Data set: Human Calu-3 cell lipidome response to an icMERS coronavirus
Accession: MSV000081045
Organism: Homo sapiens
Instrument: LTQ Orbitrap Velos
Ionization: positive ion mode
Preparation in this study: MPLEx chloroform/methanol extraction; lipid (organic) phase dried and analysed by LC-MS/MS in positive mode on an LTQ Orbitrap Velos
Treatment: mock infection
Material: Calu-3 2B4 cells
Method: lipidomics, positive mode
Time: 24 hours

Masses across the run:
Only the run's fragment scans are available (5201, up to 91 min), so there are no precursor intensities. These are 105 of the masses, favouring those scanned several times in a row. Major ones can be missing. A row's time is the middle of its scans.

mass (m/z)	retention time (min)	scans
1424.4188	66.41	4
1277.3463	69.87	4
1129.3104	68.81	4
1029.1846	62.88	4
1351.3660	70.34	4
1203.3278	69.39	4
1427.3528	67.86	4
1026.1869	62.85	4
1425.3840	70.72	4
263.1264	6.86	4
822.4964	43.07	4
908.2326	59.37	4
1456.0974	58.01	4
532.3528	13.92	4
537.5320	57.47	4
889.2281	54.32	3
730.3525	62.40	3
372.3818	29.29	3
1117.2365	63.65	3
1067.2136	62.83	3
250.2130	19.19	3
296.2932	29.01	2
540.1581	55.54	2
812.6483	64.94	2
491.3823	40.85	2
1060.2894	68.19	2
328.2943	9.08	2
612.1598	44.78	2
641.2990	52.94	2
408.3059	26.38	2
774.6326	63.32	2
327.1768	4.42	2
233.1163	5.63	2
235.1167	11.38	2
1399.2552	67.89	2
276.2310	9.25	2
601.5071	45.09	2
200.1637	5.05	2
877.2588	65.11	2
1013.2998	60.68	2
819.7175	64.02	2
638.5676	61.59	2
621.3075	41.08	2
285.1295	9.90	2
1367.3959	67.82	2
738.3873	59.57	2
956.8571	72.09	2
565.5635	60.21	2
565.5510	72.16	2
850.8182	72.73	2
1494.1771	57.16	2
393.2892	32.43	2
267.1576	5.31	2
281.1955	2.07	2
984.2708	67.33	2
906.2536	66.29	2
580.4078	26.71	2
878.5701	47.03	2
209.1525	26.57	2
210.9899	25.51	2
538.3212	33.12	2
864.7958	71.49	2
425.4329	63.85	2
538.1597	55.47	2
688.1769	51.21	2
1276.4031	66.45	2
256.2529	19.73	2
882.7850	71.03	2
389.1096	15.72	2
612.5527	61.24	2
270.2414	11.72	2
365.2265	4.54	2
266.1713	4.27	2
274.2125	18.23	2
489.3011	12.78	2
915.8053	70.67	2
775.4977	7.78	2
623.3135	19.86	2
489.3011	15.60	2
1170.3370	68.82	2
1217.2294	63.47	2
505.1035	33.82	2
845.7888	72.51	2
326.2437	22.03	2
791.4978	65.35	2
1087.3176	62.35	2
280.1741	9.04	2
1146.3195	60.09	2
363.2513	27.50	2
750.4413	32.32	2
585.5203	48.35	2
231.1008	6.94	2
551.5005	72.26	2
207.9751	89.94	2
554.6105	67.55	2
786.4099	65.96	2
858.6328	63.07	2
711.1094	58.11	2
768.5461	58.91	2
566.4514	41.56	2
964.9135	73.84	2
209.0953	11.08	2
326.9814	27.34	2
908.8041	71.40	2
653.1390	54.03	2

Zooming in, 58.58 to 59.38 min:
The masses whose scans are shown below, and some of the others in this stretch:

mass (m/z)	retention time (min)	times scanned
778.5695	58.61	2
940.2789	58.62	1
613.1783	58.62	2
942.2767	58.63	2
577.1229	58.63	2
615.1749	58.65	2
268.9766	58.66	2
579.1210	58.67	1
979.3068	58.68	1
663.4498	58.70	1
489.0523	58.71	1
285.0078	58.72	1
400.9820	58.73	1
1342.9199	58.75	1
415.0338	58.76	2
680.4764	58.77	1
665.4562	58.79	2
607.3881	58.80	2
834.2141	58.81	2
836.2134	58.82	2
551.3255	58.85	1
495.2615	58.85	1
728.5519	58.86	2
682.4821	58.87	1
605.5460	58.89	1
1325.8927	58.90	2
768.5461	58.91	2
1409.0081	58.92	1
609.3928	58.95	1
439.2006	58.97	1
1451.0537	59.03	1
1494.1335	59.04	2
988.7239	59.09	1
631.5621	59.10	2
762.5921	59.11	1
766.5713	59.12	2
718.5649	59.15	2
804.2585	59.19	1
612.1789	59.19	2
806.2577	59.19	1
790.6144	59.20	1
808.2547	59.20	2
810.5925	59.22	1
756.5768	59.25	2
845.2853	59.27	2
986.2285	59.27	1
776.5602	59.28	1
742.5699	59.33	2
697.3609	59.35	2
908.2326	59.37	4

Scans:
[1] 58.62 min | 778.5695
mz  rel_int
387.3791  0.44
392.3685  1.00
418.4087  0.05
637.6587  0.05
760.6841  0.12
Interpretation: The ion is C45H81NO7P+. This scan alone may not settle the call.

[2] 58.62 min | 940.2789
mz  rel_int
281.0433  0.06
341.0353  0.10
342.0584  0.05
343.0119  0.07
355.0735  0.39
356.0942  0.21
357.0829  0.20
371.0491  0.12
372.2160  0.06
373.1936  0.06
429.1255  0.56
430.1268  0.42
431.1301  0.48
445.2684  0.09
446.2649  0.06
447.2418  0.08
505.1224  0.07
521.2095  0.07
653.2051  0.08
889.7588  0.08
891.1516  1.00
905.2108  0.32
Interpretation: Likely siloxane background ion. This scan alone may not settle the call. Confidence 0.93.

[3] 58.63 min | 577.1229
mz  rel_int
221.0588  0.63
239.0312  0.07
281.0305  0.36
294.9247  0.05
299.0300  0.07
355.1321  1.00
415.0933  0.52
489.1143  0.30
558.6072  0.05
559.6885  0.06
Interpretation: Likely siloxane background ion. This scan alone may not settle the call. Confidence 0.93.

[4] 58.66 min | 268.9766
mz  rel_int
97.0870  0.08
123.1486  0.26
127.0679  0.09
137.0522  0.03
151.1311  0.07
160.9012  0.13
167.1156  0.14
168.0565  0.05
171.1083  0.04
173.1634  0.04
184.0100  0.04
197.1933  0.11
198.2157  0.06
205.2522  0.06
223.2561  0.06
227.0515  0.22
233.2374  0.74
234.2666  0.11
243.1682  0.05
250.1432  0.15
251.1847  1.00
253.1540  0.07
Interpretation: Likely inorganic or metal-containing ion. This scan alone may not settle the call. Confidence 0.78.

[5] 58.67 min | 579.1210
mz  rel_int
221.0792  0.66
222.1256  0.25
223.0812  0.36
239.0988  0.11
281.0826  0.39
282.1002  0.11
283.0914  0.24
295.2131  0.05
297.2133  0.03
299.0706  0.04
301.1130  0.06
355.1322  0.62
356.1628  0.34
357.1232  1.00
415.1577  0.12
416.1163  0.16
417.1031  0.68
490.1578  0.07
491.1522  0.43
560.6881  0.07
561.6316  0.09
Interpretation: Likely siloxane background ion. This scan alone may not settle the call. Confidence 0.93.

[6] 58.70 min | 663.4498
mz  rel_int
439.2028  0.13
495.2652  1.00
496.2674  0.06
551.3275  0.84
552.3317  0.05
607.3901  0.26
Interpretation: Likely Tris(2,4-di-tert-butylphenyl)phosphate, CC(C)(C)c1ccc(OP(=O)(Oc2ccc(C(C)(C)C)cc2C(C)(C)C)Oc2ccc(C(C)(C)C)cc2C(C)(C)C)c(C(C)(C)C)c1 (C42H63O4P, [M+H]+). Confidence 0.82. Class: Organic phosphoric acids and derivatives.
Fragment ions:
607.3901 C38H56O4P+ (C4H8 lost)
551.3275 C34H48O4P+ (C8H16 lost)
495.2652 C30H40O4P+ (C12H24 lost)
439.2028 C26H32O4P+
Candidates for C42H63O4P [M+H]+, with the chance of each:
Tris(2,4-di-tert-butylphenyl)phosphate, CC(C)(C)c1ccc(OP(=O)(Oc2ccc(C(C)(C)C)cc2C(C)(C)C)Oc2ccc(C(C)(C)C)cc2C(C)(C)C)c(C(C)(C)C)c1 (0.82)
something else (0.18)

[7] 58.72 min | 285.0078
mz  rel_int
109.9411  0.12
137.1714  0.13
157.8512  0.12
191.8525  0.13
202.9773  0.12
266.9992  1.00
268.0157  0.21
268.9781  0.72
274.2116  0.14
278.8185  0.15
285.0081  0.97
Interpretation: Likely siloxane background ion. Confidence 0.95.

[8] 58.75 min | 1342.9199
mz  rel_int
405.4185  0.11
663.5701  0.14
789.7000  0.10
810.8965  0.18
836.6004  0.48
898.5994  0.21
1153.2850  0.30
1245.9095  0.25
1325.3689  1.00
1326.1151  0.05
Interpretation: The ion is C84H130NO8P2+. This ion alone may not settle the call. Much of the strong signal is not assigned to this ion.

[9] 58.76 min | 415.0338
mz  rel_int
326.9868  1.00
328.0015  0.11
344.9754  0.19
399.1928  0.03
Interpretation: Likely inorganic or metal-containing ion. Confidence 0.80.

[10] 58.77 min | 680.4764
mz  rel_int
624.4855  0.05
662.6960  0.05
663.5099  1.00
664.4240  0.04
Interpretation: Ion formula probably C42H67NO4P+. This ion alone may not settle the call. Much of the strong signal is not assigned to this ion.

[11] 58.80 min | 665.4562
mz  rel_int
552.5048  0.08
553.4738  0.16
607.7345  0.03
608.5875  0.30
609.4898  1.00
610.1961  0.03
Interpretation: Ion formula probably C42H64O4P+. The selected precursor is its M+2 isotope peak.

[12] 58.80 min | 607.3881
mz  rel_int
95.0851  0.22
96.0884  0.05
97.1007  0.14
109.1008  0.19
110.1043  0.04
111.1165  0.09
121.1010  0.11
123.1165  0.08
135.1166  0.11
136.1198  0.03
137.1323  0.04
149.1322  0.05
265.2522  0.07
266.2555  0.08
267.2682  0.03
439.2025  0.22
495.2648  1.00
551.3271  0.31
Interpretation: C38H56O4P+; most likely C38H55O4P as [M+H]+. No structure assigned. Confidence 0.81.
Fragment ions:
551.3271 C34H48O4P+ (C4H8 lost)
495.2648 C30H40O4P+ (C8H16 lost)
439.2025 C26H32O4P+ (C12H24 lost)
265.2522 C18H33O+
149.1322 C11H17+
137.1323 C10H17+
135.1166 C10H15+
123.1165 C9H15+
121.1010 C9H13+
111.1165 C8H15+
109.1008 C8H13+
97.1007 C7H13+
95.0851 C7H11+
Candidates for C38H55O4P [M+H]+, with the chance of each:
CC(C)(C)c1ccc(OP(=O)(Oc2ccc(C(C)(C)C)cc2C(C)(C)C)Oc2ccc(C(C)(C)C)cc2C(C)(C)C)cc1 (in silico) (0.15)
(2-tert-butylphenyl) bis(2,4-ditert-butylphenyl) phosphate, CC(C)(C)c1ccc(OP(=O)(Oc2ccccc2C(C)(C)C)Oc2ccc(C(C)(C)C)cc2C(C)(C)C)c(C(C)(C)C)c1 (0.06)
something else (0.79)

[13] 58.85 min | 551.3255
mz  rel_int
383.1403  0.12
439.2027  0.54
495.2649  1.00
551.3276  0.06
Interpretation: Tentatively bis(2,4-ditert-butylphenyl) phenyl phosphate, CC(C)(C)c1ccc(OP(=O)(Oc2ccccc2)Oc2ccc(C(C)(C)C)cc2C(C)(C)C)c(C(C)(C)C)c1 (C34H47O4P, [M+H]+). Confidence 0.54. Class: Organic phosphoric acids and derivatives.
Fragment ions:
551.3276 C34H48O4P+ precursor
495.2649 C30H40O4P+ (C4H8 lost)
439.2027 C26H32O4P+ (C8H16 lost)
383.1403 C22H24O4P+ (C12H24 lost)
Candidates for C34H47O4P [M+H]+, with the chance of each:
bis(2,4-ditert-butylphenyl) phenyl phosphate, CC(C)(C)c1ccc(OP(=O)(Oc2ccccc2)Oc2ccc(C(C)(C)C)cc2C(C)(C)C)c(C(C)(C)C)c1 (0.54)
something else (0.46)

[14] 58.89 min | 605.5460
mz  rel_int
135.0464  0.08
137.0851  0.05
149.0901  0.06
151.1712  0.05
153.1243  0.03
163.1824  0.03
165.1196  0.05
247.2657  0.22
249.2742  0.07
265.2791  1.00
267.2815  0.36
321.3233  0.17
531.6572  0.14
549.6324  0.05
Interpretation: The ion is C39H73O4+. This scan alone may not settle the call.

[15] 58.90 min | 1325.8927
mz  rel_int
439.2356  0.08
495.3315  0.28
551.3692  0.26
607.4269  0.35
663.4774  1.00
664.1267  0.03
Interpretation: Ion formula probably C84H127O8P2+. This ion alone may not settle the call. Much of the strong signal is not assigned to this ion.

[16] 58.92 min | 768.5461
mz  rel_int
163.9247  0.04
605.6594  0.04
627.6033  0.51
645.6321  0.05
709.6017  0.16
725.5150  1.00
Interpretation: The ion is C41H80NNaO8P+. This scan alone may not settle the call.

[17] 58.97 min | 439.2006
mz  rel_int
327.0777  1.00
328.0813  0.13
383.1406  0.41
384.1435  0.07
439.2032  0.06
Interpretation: C26H32O4P+; most likely C26H31O4P as [M+H]+. No structure assigned. Confidence 0.78.
Fragment ions:
439.2032 C26H32O4P+ precursor
383.1406 C22H24O4P+ (C4H8 lost)
327.0777 C18H16O4P+ (C8H16 lost)

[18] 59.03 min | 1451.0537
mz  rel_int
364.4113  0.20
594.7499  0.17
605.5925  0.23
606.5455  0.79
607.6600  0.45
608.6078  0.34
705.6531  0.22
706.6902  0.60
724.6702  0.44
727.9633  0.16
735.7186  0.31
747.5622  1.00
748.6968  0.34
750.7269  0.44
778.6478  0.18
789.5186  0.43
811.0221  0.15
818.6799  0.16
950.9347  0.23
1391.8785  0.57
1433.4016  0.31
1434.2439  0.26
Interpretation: Ion formula probably C79H154NO17P2+. This scan alone may not settle the call. Much of the strong signal is not assigned to this ion.

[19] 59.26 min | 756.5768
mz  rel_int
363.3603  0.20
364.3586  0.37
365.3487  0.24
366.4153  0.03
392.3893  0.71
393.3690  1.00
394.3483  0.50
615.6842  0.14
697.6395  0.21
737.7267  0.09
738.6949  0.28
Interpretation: Ion formula probably C43H81NO7P+. The selected precursor is its M+2 isotope peak.

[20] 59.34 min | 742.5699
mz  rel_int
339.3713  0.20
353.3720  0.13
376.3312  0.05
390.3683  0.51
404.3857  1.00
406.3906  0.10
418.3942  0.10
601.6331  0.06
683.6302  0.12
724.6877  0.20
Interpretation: Ion formula probably C42H81NO7P+. This scan alone may not settle the call. Much of the strong signal is not assigned to this ion.

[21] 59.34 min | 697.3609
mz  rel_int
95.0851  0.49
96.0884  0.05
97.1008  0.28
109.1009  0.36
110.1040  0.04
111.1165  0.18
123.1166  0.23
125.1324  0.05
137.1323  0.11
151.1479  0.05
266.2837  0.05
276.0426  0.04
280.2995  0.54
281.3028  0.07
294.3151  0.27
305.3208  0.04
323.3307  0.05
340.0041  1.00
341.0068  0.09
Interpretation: Small ions: 137.1323 C10H17+, 125.1324 C9H17+, 123.1166 C9H15+, 111.1165 C8H15+, 109.1009 C8H13+, 97.1008 C7H13+, 95.0851 C7H11+.

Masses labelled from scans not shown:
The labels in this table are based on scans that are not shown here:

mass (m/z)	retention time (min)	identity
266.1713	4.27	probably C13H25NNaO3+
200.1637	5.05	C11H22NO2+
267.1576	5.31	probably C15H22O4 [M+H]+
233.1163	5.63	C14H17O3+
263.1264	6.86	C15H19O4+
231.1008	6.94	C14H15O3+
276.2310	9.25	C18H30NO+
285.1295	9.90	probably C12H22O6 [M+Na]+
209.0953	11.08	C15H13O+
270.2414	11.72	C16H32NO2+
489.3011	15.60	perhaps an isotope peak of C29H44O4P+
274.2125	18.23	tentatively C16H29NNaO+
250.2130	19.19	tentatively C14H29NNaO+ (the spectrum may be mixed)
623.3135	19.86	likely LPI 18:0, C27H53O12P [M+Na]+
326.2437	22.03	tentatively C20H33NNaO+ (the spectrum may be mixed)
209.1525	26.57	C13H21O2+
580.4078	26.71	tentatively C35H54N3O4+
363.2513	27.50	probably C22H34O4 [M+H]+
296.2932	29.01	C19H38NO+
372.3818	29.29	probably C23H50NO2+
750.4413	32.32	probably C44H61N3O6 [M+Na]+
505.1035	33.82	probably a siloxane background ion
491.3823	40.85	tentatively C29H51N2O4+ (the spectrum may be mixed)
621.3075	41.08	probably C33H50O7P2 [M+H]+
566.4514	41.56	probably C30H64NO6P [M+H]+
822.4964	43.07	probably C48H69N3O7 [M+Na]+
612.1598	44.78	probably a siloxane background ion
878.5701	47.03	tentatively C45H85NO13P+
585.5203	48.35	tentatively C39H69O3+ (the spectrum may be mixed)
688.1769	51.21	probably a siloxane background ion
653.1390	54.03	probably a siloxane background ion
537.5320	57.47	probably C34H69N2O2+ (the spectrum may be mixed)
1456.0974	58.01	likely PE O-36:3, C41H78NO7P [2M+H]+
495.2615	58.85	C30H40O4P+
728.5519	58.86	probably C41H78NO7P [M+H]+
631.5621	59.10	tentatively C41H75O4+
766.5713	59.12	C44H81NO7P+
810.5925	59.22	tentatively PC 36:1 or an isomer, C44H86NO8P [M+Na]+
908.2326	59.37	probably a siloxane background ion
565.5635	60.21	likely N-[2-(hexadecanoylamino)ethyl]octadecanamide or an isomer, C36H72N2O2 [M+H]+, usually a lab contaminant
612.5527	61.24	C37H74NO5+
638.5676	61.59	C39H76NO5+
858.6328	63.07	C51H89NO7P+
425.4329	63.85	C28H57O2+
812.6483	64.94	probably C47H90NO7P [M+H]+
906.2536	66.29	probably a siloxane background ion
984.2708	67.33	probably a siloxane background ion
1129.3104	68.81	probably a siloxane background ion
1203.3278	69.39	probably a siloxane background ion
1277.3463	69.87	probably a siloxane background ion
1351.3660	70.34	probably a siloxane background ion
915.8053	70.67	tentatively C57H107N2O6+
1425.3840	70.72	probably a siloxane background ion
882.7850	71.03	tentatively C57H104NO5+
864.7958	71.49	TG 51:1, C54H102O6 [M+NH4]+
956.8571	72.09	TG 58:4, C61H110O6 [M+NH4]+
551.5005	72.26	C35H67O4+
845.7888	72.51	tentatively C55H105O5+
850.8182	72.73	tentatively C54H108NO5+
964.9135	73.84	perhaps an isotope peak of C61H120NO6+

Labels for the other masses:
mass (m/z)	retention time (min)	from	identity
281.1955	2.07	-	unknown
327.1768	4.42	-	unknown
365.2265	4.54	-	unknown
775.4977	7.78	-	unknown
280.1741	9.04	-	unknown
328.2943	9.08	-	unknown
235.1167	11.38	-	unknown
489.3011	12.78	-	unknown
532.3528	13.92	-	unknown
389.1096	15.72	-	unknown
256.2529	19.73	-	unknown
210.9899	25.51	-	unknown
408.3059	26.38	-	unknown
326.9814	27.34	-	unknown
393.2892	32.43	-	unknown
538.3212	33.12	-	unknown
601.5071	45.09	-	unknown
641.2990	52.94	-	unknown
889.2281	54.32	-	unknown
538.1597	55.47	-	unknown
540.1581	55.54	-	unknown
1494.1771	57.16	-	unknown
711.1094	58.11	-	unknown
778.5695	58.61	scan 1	probably C45H81NO7P+
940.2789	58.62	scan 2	probably a siloxane background ion
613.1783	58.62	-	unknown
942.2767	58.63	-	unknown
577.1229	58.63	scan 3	probably a siloxane background ion
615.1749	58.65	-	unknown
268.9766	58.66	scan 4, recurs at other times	probably an inorganic or metal-containing ion (perhaps background, or a peak's tail)
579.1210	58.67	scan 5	probably a siloxane background ion
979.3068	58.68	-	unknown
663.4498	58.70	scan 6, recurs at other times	likely Tris(2,4-di-tert-butylphenyl)phosphate, C42H63O4P [M+H]+, usually a lab contaminant (perhaps background, or a peak's tail)
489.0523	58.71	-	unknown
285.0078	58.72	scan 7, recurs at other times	probably a siloxane background ion (perhaps background, or a peak's tail)
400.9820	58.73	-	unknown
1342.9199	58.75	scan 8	probably C84H130NO8P2+ (the spectrum may be mixed)
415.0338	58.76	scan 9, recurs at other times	probably an inorganic or metal-containing ion (perhaps background, or a peak's tail)
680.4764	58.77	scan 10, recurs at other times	tentatively C42H67NO4P+ (the spectrum may be mixed) (perhaps background, or a peak's tail)
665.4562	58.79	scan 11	perhaps an isotope peak of C42H64O4P+
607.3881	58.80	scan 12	probably C38H55O4P [M+H]+
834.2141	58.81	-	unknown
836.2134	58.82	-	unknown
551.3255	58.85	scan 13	tentatively bis(2,4-ditert-butylphenyl) phenyl phosphate, C34H47O4P [M+H]+, usually a lab contaminant
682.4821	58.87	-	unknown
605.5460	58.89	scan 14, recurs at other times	probably C39H73O4+ (perhaps background, or a peak's tail)
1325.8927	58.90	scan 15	tentatively C84H127O8P2+ (the spectrum may be mixed)
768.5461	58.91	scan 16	probably C41H80NNaO8P+
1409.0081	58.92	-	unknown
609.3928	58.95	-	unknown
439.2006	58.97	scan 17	probably C26H31O4P [M+H]+
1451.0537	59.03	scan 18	tentatively C79H154NO17P2+ (the spectrum may be mixed)
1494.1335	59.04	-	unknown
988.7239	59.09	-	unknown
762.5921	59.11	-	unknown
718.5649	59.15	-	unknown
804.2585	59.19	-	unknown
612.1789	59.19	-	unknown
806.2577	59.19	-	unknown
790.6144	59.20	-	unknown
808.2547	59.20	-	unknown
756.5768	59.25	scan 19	perhaps an isotope peak of C43H81NO7P+
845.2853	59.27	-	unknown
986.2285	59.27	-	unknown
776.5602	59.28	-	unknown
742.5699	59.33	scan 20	tentatively C42H81NO7P+ (the spectrum may be mixed)
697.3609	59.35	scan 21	unknown
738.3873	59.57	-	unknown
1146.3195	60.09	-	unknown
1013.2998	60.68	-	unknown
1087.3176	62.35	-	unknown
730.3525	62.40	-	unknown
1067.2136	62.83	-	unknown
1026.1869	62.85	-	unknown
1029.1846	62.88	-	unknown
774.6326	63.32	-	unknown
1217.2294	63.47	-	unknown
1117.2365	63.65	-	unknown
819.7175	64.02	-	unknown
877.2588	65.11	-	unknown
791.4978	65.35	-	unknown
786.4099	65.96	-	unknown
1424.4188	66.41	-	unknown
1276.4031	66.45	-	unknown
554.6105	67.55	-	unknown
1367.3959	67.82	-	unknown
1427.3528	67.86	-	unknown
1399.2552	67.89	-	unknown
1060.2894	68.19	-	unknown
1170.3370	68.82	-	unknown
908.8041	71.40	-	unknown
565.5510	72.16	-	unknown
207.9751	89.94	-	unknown